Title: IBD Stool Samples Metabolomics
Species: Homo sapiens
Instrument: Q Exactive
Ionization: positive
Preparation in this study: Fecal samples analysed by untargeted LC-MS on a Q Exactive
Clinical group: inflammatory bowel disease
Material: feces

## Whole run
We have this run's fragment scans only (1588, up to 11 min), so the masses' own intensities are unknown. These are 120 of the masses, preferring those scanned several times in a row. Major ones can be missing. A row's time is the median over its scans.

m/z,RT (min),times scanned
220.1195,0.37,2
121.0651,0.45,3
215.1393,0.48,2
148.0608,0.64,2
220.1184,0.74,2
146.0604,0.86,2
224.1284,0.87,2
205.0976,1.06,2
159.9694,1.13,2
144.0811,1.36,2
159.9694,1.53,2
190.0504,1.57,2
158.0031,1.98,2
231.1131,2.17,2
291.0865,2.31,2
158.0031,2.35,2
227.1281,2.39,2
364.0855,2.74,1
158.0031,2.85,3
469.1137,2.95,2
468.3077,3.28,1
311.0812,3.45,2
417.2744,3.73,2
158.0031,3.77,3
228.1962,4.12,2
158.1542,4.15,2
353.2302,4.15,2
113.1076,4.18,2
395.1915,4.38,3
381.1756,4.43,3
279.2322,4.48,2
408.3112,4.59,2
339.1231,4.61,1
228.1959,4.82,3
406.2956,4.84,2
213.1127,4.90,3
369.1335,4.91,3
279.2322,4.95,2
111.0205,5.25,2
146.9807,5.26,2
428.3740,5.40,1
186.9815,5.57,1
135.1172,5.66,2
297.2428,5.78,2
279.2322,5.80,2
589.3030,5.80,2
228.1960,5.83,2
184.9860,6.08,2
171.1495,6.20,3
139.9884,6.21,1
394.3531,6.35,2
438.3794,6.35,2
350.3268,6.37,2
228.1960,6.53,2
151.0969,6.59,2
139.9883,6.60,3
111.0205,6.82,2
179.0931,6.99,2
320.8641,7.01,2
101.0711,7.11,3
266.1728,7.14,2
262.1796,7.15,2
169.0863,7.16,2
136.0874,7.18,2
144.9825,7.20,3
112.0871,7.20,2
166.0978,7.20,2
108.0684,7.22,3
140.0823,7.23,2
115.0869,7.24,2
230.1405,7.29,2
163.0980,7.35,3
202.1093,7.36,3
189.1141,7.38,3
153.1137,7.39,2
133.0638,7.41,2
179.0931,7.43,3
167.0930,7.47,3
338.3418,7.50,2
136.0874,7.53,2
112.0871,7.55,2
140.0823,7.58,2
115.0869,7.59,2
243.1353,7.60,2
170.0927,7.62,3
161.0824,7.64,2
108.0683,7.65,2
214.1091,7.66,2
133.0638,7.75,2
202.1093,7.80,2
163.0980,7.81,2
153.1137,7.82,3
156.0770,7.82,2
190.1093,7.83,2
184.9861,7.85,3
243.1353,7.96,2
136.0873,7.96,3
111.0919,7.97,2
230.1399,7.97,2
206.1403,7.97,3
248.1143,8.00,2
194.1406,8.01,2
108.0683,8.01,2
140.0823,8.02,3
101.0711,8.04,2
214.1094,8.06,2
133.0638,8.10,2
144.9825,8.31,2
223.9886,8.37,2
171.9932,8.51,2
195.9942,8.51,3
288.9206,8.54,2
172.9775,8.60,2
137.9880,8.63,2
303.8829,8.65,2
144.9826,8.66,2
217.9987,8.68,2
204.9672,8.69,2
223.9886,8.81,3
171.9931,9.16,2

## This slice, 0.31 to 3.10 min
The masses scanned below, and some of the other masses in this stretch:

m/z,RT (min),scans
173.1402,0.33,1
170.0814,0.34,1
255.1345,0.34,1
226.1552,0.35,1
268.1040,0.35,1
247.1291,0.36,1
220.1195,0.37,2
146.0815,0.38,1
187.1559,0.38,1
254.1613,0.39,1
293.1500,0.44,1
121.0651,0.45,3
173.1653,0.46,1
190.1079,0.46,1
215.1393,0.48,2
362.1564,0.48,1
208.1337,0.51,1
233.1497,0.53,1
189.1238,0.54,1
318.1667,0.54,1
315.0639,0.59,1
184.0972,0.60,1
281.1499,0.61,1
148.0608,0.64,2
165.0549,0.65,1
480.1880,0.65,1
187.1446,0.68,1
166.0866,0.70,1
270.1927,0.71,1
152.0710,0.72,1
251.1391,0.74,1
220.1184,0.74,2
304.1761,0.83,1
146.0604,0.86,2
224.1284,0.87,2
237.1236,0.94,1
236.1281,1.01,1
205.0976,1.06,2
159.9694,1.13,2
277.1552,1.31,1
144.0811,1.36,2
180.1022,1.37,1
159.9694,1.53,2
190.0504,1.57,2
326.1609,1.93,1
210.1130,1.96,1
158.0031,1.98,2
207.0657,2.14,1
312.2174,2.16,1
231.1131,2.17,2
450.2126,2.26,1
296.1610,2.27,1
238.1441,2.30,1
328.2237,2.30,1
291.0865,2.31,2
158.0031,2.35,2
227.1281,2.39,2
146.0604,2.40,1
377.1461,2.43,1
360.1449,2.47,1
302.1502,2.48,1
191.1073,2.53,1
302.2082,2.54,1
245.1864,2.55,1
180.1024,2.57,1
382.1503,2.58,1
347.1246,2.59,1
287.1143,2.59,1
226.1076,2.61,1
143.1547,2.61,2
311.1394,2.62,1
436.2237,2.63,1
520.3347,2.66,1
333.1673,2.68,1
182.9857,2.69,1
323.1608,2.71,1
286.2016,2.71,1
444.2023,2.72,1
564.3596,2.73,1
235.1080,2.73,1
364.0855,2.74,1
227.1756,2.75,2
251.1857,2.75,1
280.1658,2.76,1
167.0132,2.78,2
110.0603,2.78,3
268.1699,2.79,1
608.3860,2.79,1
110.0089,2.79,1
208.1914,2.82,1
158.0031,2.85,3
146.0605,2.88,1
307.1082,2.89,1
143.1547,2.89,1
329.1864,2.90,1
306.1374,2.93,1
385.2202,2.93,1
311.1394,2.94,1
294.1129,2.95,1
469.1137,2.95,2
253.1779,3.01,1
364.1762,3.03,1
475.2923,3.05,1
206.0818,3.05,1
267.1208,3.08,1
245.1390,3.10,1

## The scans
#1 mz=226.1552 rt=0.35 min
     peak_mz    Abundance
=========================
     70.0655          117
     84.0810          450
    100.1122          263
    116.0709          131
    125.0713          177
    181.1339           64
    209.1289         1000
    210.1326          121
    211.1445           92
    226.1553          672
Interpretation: Likely formula C11H19N3O2 ([M+H]+, ion C11H20N3O2+).
Ranked candidates for C11H19N3O2 [M+H]+:
- NCCCCC1NC(=O)C2CCCN2C1=O, p=33%
- not listed, p=67%
Peak formulas, by exact mass:
- m/z 226.1553 C11H20N3O2+ (precursor)
- m/z 209.1289 C11H17N2O2+
- m/z 181.1339 C10H17N2O+
- m/z 125.0713 C6H9N2O+
- m/z 116.0709 C5H10NO2+
- m/z 100.1122 C6H14N+
- m/z 84.0810 C5H10N+
- m/z 70.0655 C4H8N+

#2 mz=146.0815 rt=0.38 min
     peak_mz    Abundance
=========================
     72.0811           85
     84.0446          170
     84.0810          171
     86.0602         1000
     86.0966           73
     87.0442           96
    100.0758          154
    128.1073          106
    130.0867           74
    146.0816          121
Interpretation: C6H11NO3, [M+H]+: 4-acetamidobutanoate or an isomer (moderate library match). C(CCNC(C)=O)C(=O)O.
Peak formulas, by exact mass:
- m/z 146.0816 C6H12NO3+ (precursor)
- m/z 87.0442 C4H7O2+
- m/z 86.0602 C4H8NO+
- m/z 84.0810 C5H10N+

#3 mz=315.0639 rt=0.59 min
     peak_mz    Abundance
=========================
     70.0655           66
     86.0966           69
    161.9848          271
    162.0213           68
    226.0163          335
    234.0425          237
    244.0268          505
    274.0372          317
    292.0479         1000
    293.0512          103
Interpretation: By mass alone: 86.0966 C5H12N+, 70.0655 C4H8N+.

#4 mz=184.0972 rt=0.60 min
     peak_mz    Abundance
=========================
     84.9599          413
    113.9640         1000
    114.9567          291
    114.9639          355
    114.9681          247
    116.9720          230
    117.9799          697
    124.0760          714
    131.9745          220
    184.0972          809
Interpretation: Tentative composition C9H14NO3+. Much of the strong signal is not assigned to this ion.

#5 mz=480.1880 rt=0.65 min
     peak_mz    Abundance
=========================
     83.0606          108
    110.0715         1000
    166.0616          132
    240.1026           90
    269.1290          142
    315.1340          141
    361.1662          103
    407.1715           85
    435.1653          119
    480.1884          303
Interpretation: Likely formula C24H25N5O6 ([M+H]+, ion C24H26N5O6+). Likely class: Carboxylic acids and derivatives.
Ranked candidates for C24H25N5O6 [M+H]+:
- NC1Cc2ccc(O)c(c2)Oc2ccc(cc2)CC(C(=O)O)NC(=O)C(Cc2cnc[nH]2)NC1=O (in silico), p=12%
- not listed, p=88%
Peak formulas, by exact mass:
- m/z 480.1884 C24H26N5O6+ (precursor)
- m/z 407.1715 C22H23N4O4+
- m/z 315.1340 C17H19N2O4+
- m/z 269.1290 C16H17N2O2+
- m/z 240.1026 C15H14NO2+
- m/z 166.0616 C7H8N3O2+
- m/z 110.0715 C5H8N3+
- m/z 83.0606 C4H7N2+

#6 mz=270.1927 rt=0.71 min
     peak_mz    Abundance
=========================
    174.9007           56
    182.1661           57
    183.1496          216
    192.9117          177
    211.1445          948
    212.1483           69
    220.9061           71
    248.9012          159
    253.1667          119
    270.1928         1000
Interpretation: Likely formula C12H23N5O2 ([M+H]+, ion C12H24N5O2+).
Ranked candidates for C12H23N5O2 [M+H]+:
- cyclo(L-Leu-Arg), CC(C)CC1NC(=O)C(CCCNC(=N)N)NC1=O, p=36%
- CCC(C)C1NC(=O)C(CCCNC(=N)N)NC1=O (in silico), p=8%
- not listed, p=56%
Peak formulas, by exact mass:
- m/z 270.1928 C12H24N5O2+ (precursor)
- m/z 253.1667 C12H21N4O2+
- m/z 211.1445 C11H19N2O2+
- m/z 183.1496 C10H19N2O+
- m/z 182.1661 C10H20N3+

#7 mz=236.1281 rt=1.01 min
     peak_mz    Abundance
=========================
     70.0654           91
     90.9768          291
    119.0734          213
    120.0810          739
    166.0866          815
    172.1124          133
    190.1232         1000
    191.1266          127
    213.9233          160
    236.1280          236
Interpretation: Likely formula C13H17NO3 ([M+H]+, ion C13H18NO3+).
Ranked candidates for C13H17NO3 [M+H]+:
- 2-(2-methylpropanoylamino)-3-phenylpropanoic acid, CC(C)C(=O)NC(Cc1ccccc1)C(=O)O, p=8%
- CC(=O)C(C)NC(Cc1ccccc1)C(=O)O (in silico), p=6%
- Phe-C4:0, CCCC(=O)NC(Cc1ccccc1)C(=O)O, p=5%
- not listed, p=81%
Peak formulas, by exact mass:
- m/z 236.1280 C13H18NO3+ (precursor)
- m/z 190.1232 C12H16NO+
- m/z 172.1124 C12H14N+
- m/z 166.0866 C9H12NO2+
- m/z 120.0810 C8H10N+
- m/z 119.0734 C8H9N+•
- m/z 70.0654 C4H8N+

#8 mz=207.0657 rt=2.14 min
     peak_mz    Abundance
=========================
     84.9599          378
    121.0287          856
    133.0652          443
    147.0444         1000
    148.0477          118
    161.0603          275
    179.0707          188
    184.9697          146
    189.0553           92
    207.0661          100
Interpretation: Composition C11H11O4+; not identified further.
Peak formulas, by exact mass:
- m/z 207.0661 C11H11O4+ (precursor)
- m/z 189.0553 C11H9O3+
- m/z 179.0707 C10H11O3+
- m/z 161.0603 C10H9O2+
- m/z 147.0444 C9H7O2+
- m/z 133.0652 C9H9O+
- m/z 121.0287 C7H5O2+

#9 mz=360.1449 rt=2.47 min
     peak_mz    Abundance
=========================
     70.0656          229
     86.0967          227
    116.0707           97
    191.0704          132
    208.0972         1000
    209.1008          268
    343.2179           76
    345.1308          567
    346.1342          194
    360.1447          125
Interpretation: Likely formula C19H21NO6 ([M+H]+, ion C19H22NO6+). A better scan would help confirm this.
Ranked candidates for C19H21NO6 [M+H]+:
- Oc1ccc(C2Oc3cc(O)c(C4CCCN4)c(O)c3CC2O)cc1O (in silico), p=10%
- Oc1ccc(C2Oc3c(c(O)cc(O)c3C3CCCN3)CC2O)cc1O (in silico), p=3%
- not listed, p=87%
Peak formulas, by exact mass:
- m/z 360.1447 C19H22NO6+ (precursor)
- m/z 208.0972 C11H14NO3+
- m/z 191.0704 C11H11O3+
- m/z 116.0707 C5H10NO2+
- m/z 86.0967 C5H12N+
- m/z 70.0656 C4H8N+

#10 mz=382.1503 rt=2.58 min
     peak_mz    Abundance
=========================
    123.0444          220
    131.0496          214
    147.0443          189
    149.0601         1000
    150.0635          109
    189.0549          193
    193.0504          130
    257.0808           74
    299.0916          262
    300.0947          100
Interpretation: Likely formula C18H20O8 ([M+NH4]+, ion C18H24NO8+).
Peak formulas, by exact mass:
- m/z 299.0916 C17H15O5+
- m/z 257.0808 C15H13O4+
- m/z 193.0504 C10H9O4+
- m/z 189.0549 C11H9O3+
- m/z 149.0601 C9H9O2+
- m/z 147.0443 C9H7O2+
- m/z 131.0496 C9H7O+
- m/z 123.0444 C7H7O2+

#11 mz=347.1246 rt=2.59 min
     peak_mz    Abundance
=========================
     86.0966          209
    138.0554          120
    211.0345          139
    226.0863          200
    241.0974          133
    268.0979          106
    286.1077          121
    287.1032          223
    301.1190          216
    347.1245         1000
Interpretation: Likely formula C17H18N2O6 ([M+H]+, ion C17H19N2O6+).
Peak formulas, by exact mass:
- m/z 347.1245 C17H19N2O6+ (precursor)
- m/z 301.1190 C16H17N2O4+
- m/z 287.1032 C15H15N2O4+
- m/z 286.1077 C16H16NO4+
- m/z 268.0979 C16H14NO3+
- m/z 241.0974 C14H13N2O2+
- m/z 226.0863 C14H12NO2+
- m/z 211.0345 C8H7N2O5+
- m/z 138.0554 C7H8NO2+
- m/z 86.0966 C5H12N+

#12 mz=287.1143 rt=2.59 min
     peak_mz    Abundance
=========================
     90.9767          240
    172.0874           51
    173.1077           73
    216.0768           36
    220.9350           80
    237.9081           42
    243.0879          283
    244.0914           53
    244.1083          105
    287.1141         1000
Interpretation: Composition C14H15N4O3+; not identified further. A better scan would help confirm this.

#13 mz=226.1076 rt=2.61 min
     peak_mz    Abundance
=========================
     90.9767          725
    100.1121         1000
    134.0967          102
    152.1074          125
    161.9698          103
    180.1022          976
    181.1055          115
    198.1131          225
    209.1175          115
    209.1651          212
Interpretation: Likely formula C11H15NO4 ([M+H]+, ion C11H16NO4+).

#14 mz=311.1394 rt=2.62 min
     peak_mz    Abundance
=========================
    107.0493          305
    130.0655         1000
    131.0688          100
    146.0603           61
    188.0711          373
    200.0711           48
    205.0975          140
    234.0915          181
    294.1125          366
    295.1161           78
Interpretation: Tentatively O=C(O)C(Cc1c[nH]c2ccccc12)NCc1ccc(O)cc1 or a related isomer (C18H18N2O3, [M+H]+).
Ranked candidates for C18H18N2O3 [M+H]+:
- O=C(O)C(Cc1c[nH]c2ccccc12)NCc1ccc(O)cc1, p=31%
- not listed, p=69%
Peak formulas, by exact mass:
- m/z 294.1125 C18H16NO3+
- m/z 234.0915 C16H12NO+
- m/z 205.0975 C11H13N2O2+
- m/z 200.0711 C12H10NO2+
- m/z 188.0711 C11H10NO2+
- m/z 146.0603 C9H8NO+
- m/z 130.0655 C9H8N+
- m/z 107.0493 C7H7O+

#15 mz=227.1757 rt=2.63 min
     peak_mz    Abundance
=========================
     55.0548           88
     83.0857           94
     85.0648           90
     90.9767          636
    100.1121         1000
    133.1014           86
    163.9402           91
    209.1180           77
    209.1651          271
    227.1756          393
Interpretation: Tentative composition C12H23N2O2+.
Ranked candidates for C12H22N2O2 [M+H]+:
- 1,8-diazacyclotetradecane-2,7-dione, O=C1CCCCC(=O)NCCCCCCN1, p=23%
- not listed, p=77%
Peak formulas, by exact mass:
- m/z 227.1756 C12H23N2O2+ (precursor)
- m/z 209.1651 C12H21N2O+
- m/z 133.1014 C10H13+
- m/z 100.1121 C6H14N+
- m/z 85.0648 C5H9O+
- m/z 83.0857 C6H11+
- m/z 55.0548 C4H7+

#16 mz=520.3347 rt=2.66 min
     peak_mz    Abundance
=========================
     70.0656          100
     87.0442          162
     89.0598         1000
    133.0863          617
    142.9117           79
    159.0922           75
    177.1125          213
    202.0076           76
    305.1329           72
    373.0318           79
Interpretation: [M+NH4]+ of C22H46O12, probably undecaethylene glycol, OCCOCCOCCOCCOCCOCCOCCOCCOCCOCCOCCO. A better scan would help confirm this.
Ranked candidates for C22H46O12 [M+NH4]+:
- undecaethylene glycol, OCCOCCOCCOCCOCCOCCOCCOCCOCCOCCOCCO, p=74%
- not listed, p=26%
Peak formulas, by exact mass:
- m/z 177.1125 C8H17O4+ (*CCOCCOCCOCCO)
- m/z 133.0863 C6H13O3+ (*CCOCCOCCO)
- m/z 89.0598 C4H9O2+ (*CCOCCO)
- m/z 87.0442 C4H7O2+

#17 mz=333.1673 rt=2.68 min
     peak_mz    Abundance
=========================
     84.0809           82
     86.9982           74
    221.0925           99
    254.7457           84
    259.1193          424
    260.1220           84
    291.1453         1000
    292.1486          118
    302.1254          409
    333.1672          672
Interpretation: Tentative composition C15H21N6O3+. A better scan would help confirm this.
Peak formulas, by exact mass:
- m/z 333.1672 C15H21N6O3+ (precursor)
- m/z 302.1254 C14H16N5O3+
- m/z 291.1453 C14H19N4O3+
- m/z 259.1193 C13H15N4O2+
- m/z 221.0925 C11H13N2O3+
- m/z 84.0809 C5H10N+

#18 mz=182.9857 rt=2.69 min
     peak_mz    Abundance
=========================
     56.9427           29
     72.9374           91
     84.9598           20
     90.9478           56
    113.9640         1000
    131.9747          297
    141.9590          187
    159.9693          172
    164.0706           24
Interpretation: Reads as inorganic or metal-containing ion.

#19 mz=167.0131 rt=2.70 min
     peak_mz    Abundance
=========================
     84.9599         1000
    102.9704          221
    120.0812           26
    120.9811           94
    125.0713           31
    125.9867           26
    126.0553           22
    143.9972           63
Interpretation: Reads as inorganic or metal-containing ion.

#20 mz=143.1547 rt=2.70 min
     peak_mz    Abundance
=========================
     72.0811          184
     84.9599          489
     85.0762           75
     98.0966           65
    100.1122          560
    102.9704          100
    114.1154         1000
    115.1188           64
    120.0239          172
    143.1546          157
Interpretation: Likely formula C8H18N2 ([M+H]+, ion C8H19N2+).
Peak formulas, by exact mass:
- m/z 143.1546 C8H19N2+ (precursor)
- m/z 100.1122 C6H14N+
- m/z 98.0966 C6H12N+
- m/z 85.0762 C4H9N2+
- m/z 72.0811 C4H10N+

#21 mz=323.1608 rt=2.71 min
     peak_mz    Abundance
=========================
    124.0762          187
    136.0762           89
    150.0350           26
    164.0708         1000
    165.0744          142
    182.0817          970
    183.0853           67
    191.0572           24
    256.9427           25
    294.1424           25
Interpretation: Tentative composition C16H23N2O5+.
Peak formulas, by exact mass:
- m/z 182.0817 C9H12NO3+
- m/z 164.0708 C9H10NO2+
- m/z 136.0762 C8H10NO+
- m/z 124.0762 C7H10NO+

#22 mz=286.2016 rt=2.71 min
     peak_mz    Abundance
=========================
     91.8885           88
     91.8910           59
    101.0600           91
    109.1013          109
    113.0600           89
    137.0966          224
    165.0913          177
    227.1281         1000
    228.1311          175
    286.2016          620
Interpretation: Composition C15H28NO4+; not identified further.
Peak formulas, by exact mass:
- m/z 286.2016 C15H28NO4+ (precursor)
- m/z 227.1281 C12H19O4+
- m/z 137.0966 C9H13O+
- m/z 113.0600 C6H9O2+
- m/z 109.1013 C8H13+
- m/z 101.0600 C5H9O2+

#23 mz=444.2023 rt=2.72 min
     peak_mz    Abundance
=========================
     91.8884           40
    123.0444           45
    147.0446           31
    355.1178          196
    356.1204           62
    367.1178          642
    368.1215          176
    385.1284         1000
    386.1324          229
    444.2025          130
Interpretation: Tentative composition C24H30NO7+.
Peak formulas, by exact mass:
- m/z 444.2025 C24H30NO7+ (precursor)
- m/z 385.1284 C21H21O7+
- m/z 367.1178 C21H19O6+
- m/z 355.1178 C20H19O6+
- m/z 123.0444 C7H7O2+

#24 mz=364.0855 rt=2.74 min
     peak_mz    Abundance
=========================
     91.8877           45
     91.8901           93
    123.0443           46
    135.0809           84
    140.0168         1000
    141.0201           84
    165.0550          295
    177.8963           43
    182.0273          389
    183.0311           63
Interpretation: Likely formula C17H17NO6S ([M+H]+, ion C17H18NO6S+).
Peak formulas, by exact mass:
- m/z 182.0273 C8H8NO2S+
- m/z 165.0550 C9H9O3+
- m/z 140.0168 C6H6NOS+
- m/z 135.0809 C9H11O+
- m/z 123.0443 C7H7O2+

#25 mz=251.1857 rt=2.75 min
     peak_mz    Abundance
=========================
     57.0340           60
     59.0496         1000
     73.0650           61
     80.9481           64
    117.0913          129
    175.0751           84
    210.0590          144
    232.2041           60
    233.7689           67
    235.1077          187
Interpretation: Likely formula C12H26O5 ([M+H]+, ion C12H27O5+). A better scan would help confirm this.
Ranked candidates for C12H26O5 [M+H]+:
- Tetrapropylene glycol, CC(O)COC(C)COC(C)COC(C)CO, p=47%
- CC(O)COC(C)COCC(C)OCC(C)O, p=5%
- 1-[2-[2-(2-hydroxypropoxy)propoxy]propoxy]propan-2-ol, CC(O)COCC(C)OCC(C)OCC(C)O, p=4%
- CC(O)COCC(C)OC(C)COCC(C)O, p=4%
- 3-[3-[3-(3-hydroxypropoxy)propoxy]propoxy]propan-1-ol, OCCCOCCCOCCCOCCCO, p=4%
- not listed, p=36%
Peak formulas, by exact mass:
- m/z 117.0913 C6H13O2+
- m/z 73.0650 C4H9O+
- m/z 59.0496 C3H7O+
- m/z 57.0340 C3H5O+

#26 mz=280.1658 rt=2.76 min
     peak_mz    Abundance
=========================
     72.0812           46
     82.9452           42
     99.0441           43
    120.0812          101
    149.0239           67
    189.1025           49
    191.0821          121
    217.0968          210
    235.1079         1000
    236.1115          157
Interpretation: Tentative composition C14H22N3O3+.
Peak formulas, by exact mass:
- m/z 235.1079 C12H15N2O3+
- m/z 217.0968 C12H13N2O2+
- m/z 191.0821 C10H11N2O2+
- m/z 189.1025 C11H13N2O+
- m/z 149.0239 C8H5O3+
- m/z 120.0812 C8H10N+
- m/z 99.0441 C5H7O2+
- m/z 72.0812 C4H10N+

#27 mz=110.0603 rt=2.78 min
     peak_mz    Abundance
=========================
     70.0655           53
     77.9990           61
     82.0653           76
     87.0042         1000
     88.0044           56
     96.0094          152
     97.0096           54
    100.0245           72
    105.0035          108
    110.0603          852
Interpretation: Tentative composition C6H8NO+. Possibly formed in the source. Much of the strong signal is not assigned to this ion.

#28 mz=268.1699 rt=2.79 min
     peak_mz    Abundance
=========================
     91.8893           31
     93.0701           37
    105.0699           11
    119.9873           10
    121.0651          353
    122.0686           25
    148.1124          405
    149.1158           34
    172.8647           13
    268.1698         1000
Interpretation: Composition C18H22NO+; not identified further.
Peak formulas, by exact mass:
- m/z 268.1698 C18H22NO+ (precursor)
- m/z 148.1124 C10H14N+
- m/z 121.0651 C8H9O+
- m/z 93.0701 C7H9+

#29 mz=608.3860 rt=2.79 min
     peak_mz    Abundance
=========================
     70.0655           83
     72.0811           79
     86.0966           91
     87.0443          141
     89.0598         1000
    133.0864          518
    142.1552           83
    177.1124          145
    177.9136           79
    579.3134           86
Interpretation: [M+NH4]+ of C26H54O14, probably HO-PEG13-OH, OCCOCCOCCOCCOCCOCCOCCOCCOCCOCCOCCOCCOCCO. A better scan would help confirm this.
Ranked candidates for C26H54O14 [M+NH4]+:
- HO-PEG13-OH, OCCOCCOCCOCCOCCOCCOCCOCCOCCOCCOCCOCCOCCO, p=79%
- not listed, p=21%
Peak formulas, by exact mass:
- m/z 177.1124 C8H17O4+ (*CCOCCOCCOCCO)
- m/z 133.0864 C6H13O3+ (*CCOCCOCCO)
- m/z 89.0598 C4H9O2+ (*CCOCCO)
- m/z 87.0443 C4H7O2+

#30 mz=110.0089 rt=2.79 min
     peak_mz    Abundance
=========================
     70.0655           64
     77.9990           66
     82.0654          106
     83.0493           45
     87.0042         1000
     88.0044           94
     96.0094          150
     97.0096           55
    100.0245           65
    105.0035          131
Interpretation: Probably not a sample metabolite as such: magnesium adduct ion, MgC3H4NO2+.

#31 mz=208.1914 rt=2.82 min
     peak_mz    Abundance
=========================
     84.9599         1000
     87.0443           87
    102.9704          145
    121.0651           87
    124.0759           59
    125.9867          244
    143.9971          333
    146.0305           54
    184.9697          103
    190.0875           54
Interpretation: Tentative composition C10H26NO3+. This spectrum alone may not be enough to confirm it. Much of the strong signal is not assigned to this ion.

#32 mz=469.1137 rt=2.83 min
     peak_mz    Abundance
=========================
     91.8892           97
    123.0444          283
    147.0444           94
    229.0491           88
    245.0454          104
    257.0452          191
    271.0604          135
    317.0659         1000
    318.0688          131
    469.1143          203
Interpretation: Likely formula C24H20O10 ([M+H]+, ion C24H21O10+).
Peak formulas, by exact mass:
- m/z 469.1143 C24H21O10+ (precursor)
- m/z 317.0659 C16H13O7+
- m/z 271.0604 C15H11O5+
- m/z 257.0452 C14H9O5+
- m/z 245.0454 C13H9O5+
- m/z 229.0491 C13H9O4+
- m/z 147.0444 C9H7O2+
- m/z 123.0444 C7H7O2+

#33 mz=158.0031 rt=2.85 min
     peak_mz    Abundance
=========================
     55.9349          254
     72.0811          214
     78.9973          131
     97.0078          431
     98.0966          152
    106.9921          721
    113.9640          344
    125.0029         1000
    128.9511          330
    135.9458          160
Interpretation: Not annotated.

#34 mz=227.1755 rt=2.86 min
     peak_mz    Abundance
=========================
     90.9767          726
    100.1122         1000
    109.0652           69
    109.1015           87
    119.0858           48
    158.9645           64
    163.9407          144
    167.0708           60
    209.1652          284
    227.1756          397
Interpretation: Likely formula C12H22N2O2 ([M+H]+, ion C12H23N2O2+). A better scan would help confirm this.
Peak formulas, by exact mass:
- m/z 227.1756 C12H23N2O2+ (precursor)
- m/z 209.1652 C12H21N2O+
- m/z 119.0858 C9H11+
- m/z 109.1015 C8H13+
- m/z 109.0652 C7H9O+
- m/z 100.1122 C6H14N+

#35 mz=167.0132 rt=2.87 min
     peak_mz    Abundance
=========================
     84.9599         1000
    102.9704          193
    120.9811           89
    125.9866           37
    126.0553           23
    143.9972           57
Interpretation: Reads as inorganic or metal-containing ion.

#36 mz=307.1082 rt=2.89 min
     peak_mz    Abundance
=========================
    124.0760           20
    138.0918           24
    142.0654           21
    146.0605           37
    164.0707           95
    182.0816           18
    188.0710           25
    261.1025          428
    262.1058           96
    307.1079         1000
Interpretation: Likely formula C18H14N2O3 ([M+H]+, ion C18H15N2O3+).
Peak formulas, by exact mass:
- m/z 307.1079 C18H15N2O3+ (precursor)
- m/z 261.1025 C17H13N2O+
- m/z 188.0710 C11H10NO2+
- m/z 164.0707 C9H10NO2+
- m/z 146.0605 C9H8NO+
- m/z 142.0654 C10H8N+

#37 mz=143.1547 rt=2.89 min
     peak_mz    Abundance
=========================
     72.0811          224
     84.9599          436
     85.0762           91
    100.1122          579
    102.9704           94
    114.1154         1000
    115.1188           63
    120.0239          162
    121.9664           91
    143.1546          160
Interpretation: Likely formula C8H18N2 ([M+H]+, ion C8H19N2+).
Peak formulas, by exact mass:
- m/z 143.1546 C8H19N2+ (precursor)
- m/z 100.1122 C6H14N+
- m/z 85.0762 C4H9N2+
- m/z 72.0811 C4H10N+

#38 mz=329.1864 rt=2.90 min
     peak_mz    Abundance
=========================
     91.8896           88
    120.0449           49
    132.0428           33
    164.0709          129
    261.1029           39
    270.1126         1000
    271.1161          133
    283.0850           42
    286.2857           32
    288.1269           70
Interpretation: Formula candidates: C19H25N2O3+ 0.69. The first would be C19H24N2O3 as [M+H]+. If C19H25N2O3+: fragment formulas: 270.1126 C16H16NO3+, 164.0709 C9H10NO2+, 120.0449 C7H6NO+. Neutral losses: C3H9N to 270.1126.

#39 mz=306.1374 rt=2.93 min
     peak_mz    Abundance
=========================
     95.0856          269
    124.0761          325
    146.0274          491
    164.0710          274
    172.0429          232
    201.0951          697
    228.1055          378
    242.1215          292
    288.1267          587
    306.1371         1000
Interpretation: Likely formula C13H23NO5S ([M+H]+, ion C13H24NO5S+).
Peak formulas, by exact mass:
- m/z 306.1371 C13H24NO5S+ (precursor)
- m/z 288.1267 C13H22NO4S+
- m/z 242.1215 C12H20NO2S+
- m/z 228.1055 C11H18NO2S+
- m/z 201.0951 C10H17O2S+
- m/z 172.0429 C7H10NO2S+
- m/z 164.0710 C9H10NO2+
- m/z 146.0274 C5H8NO2S+
- m/z 124.0761 C7H10NO+
- m/z 95.0856 C7H11+

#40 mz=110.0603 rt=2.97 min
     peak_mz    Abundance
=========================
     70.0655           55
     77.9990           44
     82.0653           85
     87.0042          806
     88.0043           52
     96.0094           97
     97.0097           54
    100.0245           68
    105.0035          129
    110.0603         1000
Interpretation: Tentative composition C6H8NO+. Possibly formed in the source.

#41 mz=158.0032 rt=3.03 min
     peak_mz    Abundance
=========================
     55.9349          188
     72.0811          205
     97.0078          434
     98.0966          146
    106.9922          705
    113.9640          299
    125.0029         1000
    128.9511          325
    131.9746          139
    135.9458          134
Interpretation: Not annotated.

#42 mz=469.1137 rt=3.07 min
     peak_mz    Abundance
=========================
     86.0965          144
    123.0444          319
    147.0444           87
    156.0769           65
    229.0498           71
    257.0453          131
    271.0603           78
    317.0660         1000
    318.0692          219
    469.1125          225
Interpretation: By mass alone: 156.0769 C6H10N3O2+, 123.0444 C7H7O2+, 86.0965 C5H12N+.

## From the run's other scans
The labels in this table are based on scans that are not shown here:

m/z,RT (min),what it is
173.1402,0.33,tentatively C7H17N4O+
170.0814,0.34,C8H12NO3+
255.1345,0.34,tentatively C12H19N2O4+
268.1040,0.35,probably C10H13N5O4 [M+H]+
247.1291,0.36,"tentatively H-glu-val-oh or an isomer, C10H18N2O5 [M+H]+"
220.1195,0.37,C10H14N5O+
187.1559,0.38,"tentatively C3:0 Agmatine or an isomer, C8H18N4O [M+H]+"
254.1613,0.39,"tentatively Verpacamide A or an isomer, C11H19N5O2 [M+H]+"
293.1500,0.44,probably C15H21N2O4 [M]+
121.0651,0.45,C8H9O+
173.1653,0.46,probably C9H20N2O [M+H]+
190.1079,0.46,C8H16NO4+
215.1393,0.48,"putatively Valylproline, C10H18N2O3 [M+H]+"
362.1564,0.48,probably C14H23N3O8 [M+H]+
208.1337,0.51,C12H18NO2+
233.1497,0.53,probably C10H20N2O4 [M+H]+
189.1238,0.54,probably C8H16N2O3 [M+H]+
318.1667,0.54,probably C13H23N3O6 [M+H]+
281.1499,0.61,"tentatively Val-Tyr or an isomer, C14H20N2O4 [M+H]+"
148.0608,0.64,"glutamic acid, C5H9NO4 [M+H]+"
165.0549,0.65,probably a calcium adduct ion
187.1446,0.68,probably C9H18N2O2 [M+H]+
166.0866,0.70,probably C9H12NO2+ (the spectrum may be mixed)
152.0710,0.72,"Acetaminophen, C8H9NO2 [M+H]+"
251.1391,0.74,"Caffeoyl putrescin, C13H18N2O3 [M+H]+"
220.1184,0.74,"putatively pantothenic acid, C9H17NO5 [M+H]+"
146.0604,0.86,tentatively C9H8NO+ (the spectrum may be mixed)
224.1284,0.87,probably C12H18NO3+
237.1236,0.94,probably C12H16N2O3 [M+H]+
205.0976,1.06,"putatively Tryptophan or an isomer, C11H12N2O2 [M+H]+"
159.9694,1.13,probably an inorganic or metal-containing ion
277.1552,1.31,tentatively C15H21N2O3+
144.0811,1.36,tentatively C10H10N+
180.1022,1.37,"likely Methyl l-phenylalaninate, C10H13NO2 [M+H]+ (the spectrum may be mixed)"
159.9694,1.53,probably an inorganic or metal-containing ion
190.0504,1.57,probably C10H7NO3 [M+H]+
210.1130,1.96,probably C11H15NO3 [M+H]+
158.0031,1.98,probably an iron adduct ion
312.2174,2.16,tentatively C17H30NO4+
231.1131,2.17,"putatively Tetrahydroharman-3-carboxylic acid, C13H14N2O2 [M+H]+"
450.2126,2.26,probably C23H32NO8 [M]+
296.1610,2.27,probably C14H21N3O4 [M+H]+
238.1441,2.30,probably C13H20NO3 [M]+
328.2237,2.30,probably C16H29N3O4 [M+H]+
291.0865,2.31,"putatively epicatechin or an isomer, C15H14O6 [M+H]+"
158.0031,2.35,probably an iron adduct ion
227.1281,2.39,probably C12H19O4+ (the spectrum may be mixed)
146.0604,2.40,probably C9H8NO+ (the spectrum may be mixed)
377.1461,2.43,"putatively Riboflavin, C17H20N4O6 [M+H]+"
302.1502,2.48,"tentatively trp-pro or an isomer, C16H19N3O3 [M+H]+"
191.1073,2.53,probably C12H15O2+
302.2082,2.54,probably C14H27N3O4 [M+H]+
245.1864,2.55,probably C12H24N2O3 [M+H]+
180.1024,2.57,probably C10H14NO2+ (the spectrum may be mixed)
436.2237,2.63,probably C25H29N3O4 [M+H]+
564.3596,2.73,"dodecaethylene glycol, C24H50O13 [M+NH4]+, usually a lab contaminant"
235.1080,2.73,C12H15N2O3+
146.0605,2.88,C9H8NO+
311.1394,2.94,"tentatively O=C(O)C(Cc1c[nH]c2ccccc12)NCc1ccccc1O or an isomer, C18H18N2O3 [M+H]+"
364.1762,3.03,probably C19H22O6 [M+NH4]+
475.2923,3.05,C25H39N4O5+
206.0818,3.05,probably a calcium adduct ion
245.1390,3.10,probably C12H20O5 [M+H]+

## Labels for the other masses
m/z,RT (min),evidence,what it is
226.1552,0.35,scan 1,probably C11H19N3O2 [M+H]+
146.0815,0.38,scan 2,"tentatively 4-acetamidobutanoate or an isomer, C6H11NO3 [M+H]+"
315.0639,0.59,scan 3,not assigned
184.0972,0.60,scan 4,tentatively C9H14NO3+ (the spectrum may be mixed)
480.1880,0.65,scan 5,probably C24H25N5O6 [M+H]+
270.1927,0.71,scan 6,probably C12H23N5O2 [M+H]+
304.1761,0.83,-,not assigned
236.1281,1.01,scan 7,probably C13H17NO3 [M+H]+
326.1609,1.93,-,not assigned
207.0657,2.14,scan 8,C11H11O4+
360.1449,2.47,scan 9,probably C19H21NO6 [M+H]+
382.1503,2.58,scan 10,probably C18H20O8 [M+NH4]+
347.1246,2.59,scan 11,probably C17H18N2O6 [M+H]+
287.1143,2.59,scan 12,probably C14H15N4O3+
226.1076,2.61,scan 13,probably C11H15NO4 [M+H]+
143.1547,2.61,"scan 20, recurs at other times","probably C8H18N2 [M+H]+ (perhaps background, or a peak's tail)"
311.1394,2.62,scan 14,"tentatively O=C(O)C(Cc1c[nH]c2ccccc12)NCc1ccc(O)cc1 or an isomer, C18H18N2O3 [M+H]+"
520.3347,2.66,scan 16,"likely undecaethylene glycol, C22H46O12 [M+NH4]+, usually a lab contaminant"
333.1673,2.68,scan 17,tentatively C15H21N6O3+
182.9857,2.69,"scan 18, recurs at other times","probably an inorganic or metal-containing ion (perhaps background, or a peak's tail)"
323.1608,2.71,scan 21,tentatively C16H23N2O5+
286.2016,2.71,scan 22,C15H28NO4+
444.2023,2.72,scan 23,tentatively C24H30NO7+
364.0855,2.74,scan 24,probably C17H17NO6S [M+H]+
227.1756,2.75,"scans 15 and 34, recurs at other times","probably C12H22N2O2 [M+H]+ (perhaps background, or a peak's tail)"
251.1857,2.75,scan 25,probably C12H26O5 [M+H]+
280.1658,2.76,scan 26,tentatively C14H22N3O3+
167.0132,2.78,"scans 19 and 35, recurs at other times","probably an inorganic or metal-containing ion (perhaps background, or a peak's tail)"
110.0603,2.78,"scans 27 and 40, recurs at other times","tentatively C6H8NO+ (the spectrum may be mixed) (perhaps background, or a peak's tail)"
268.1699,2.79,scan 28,C18H22NO+
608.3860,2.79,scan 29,"likely HO-PEG13-OH, C26H54O14 [M+NH4]+, usually a lab contaminant"
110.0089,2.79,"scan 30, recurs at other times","probably a magnesium adduct ion (perhaps background, or a peak's tail)"
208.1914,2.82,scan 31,tentatively C10H26NO3+ (the spectrum may be mixed)
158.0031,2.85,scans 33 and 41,not assigned
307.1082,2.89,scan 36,probably C18H14N2O3 [M+H]+
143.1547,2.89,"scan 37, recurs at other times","probably C8H18N2 [M+H]+ (perhaps background, or a peak's tail)"
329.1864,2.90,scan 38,not assigned
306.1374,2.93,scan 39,probably C13H23NO5S [M+H]+
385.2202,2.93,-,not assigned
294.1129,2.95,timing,probably [M+H-NH3]+ of the molecule that gives 311.1394 (tentatively O=C(O)C(Cc1c[nH]c2ccccc12)NCc1ccccc1O or an isomer)
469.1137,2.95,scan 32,probably C24H20O10 [M+H]+
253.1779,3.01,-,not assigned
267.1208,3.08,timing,probably [M+Na]+ of the molecule that gives 245.1390 (C12H20O5)

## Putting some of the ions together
- At 2.94 min, 2 masses probably come from one molecule, tentatively O=C(O)C(Cc1c[nH]c2ccccc12)NCc1ccccc1O or an isomer (C18H18N2O3): 311.1394 [M+H]+ and 294.1129 [M+H-NH3]+.
- At 3.10 min, 2 masses probably come from one molecule, C12H20O5: 245.1390 [M+H]+ and 267.1208 [M+Na]+.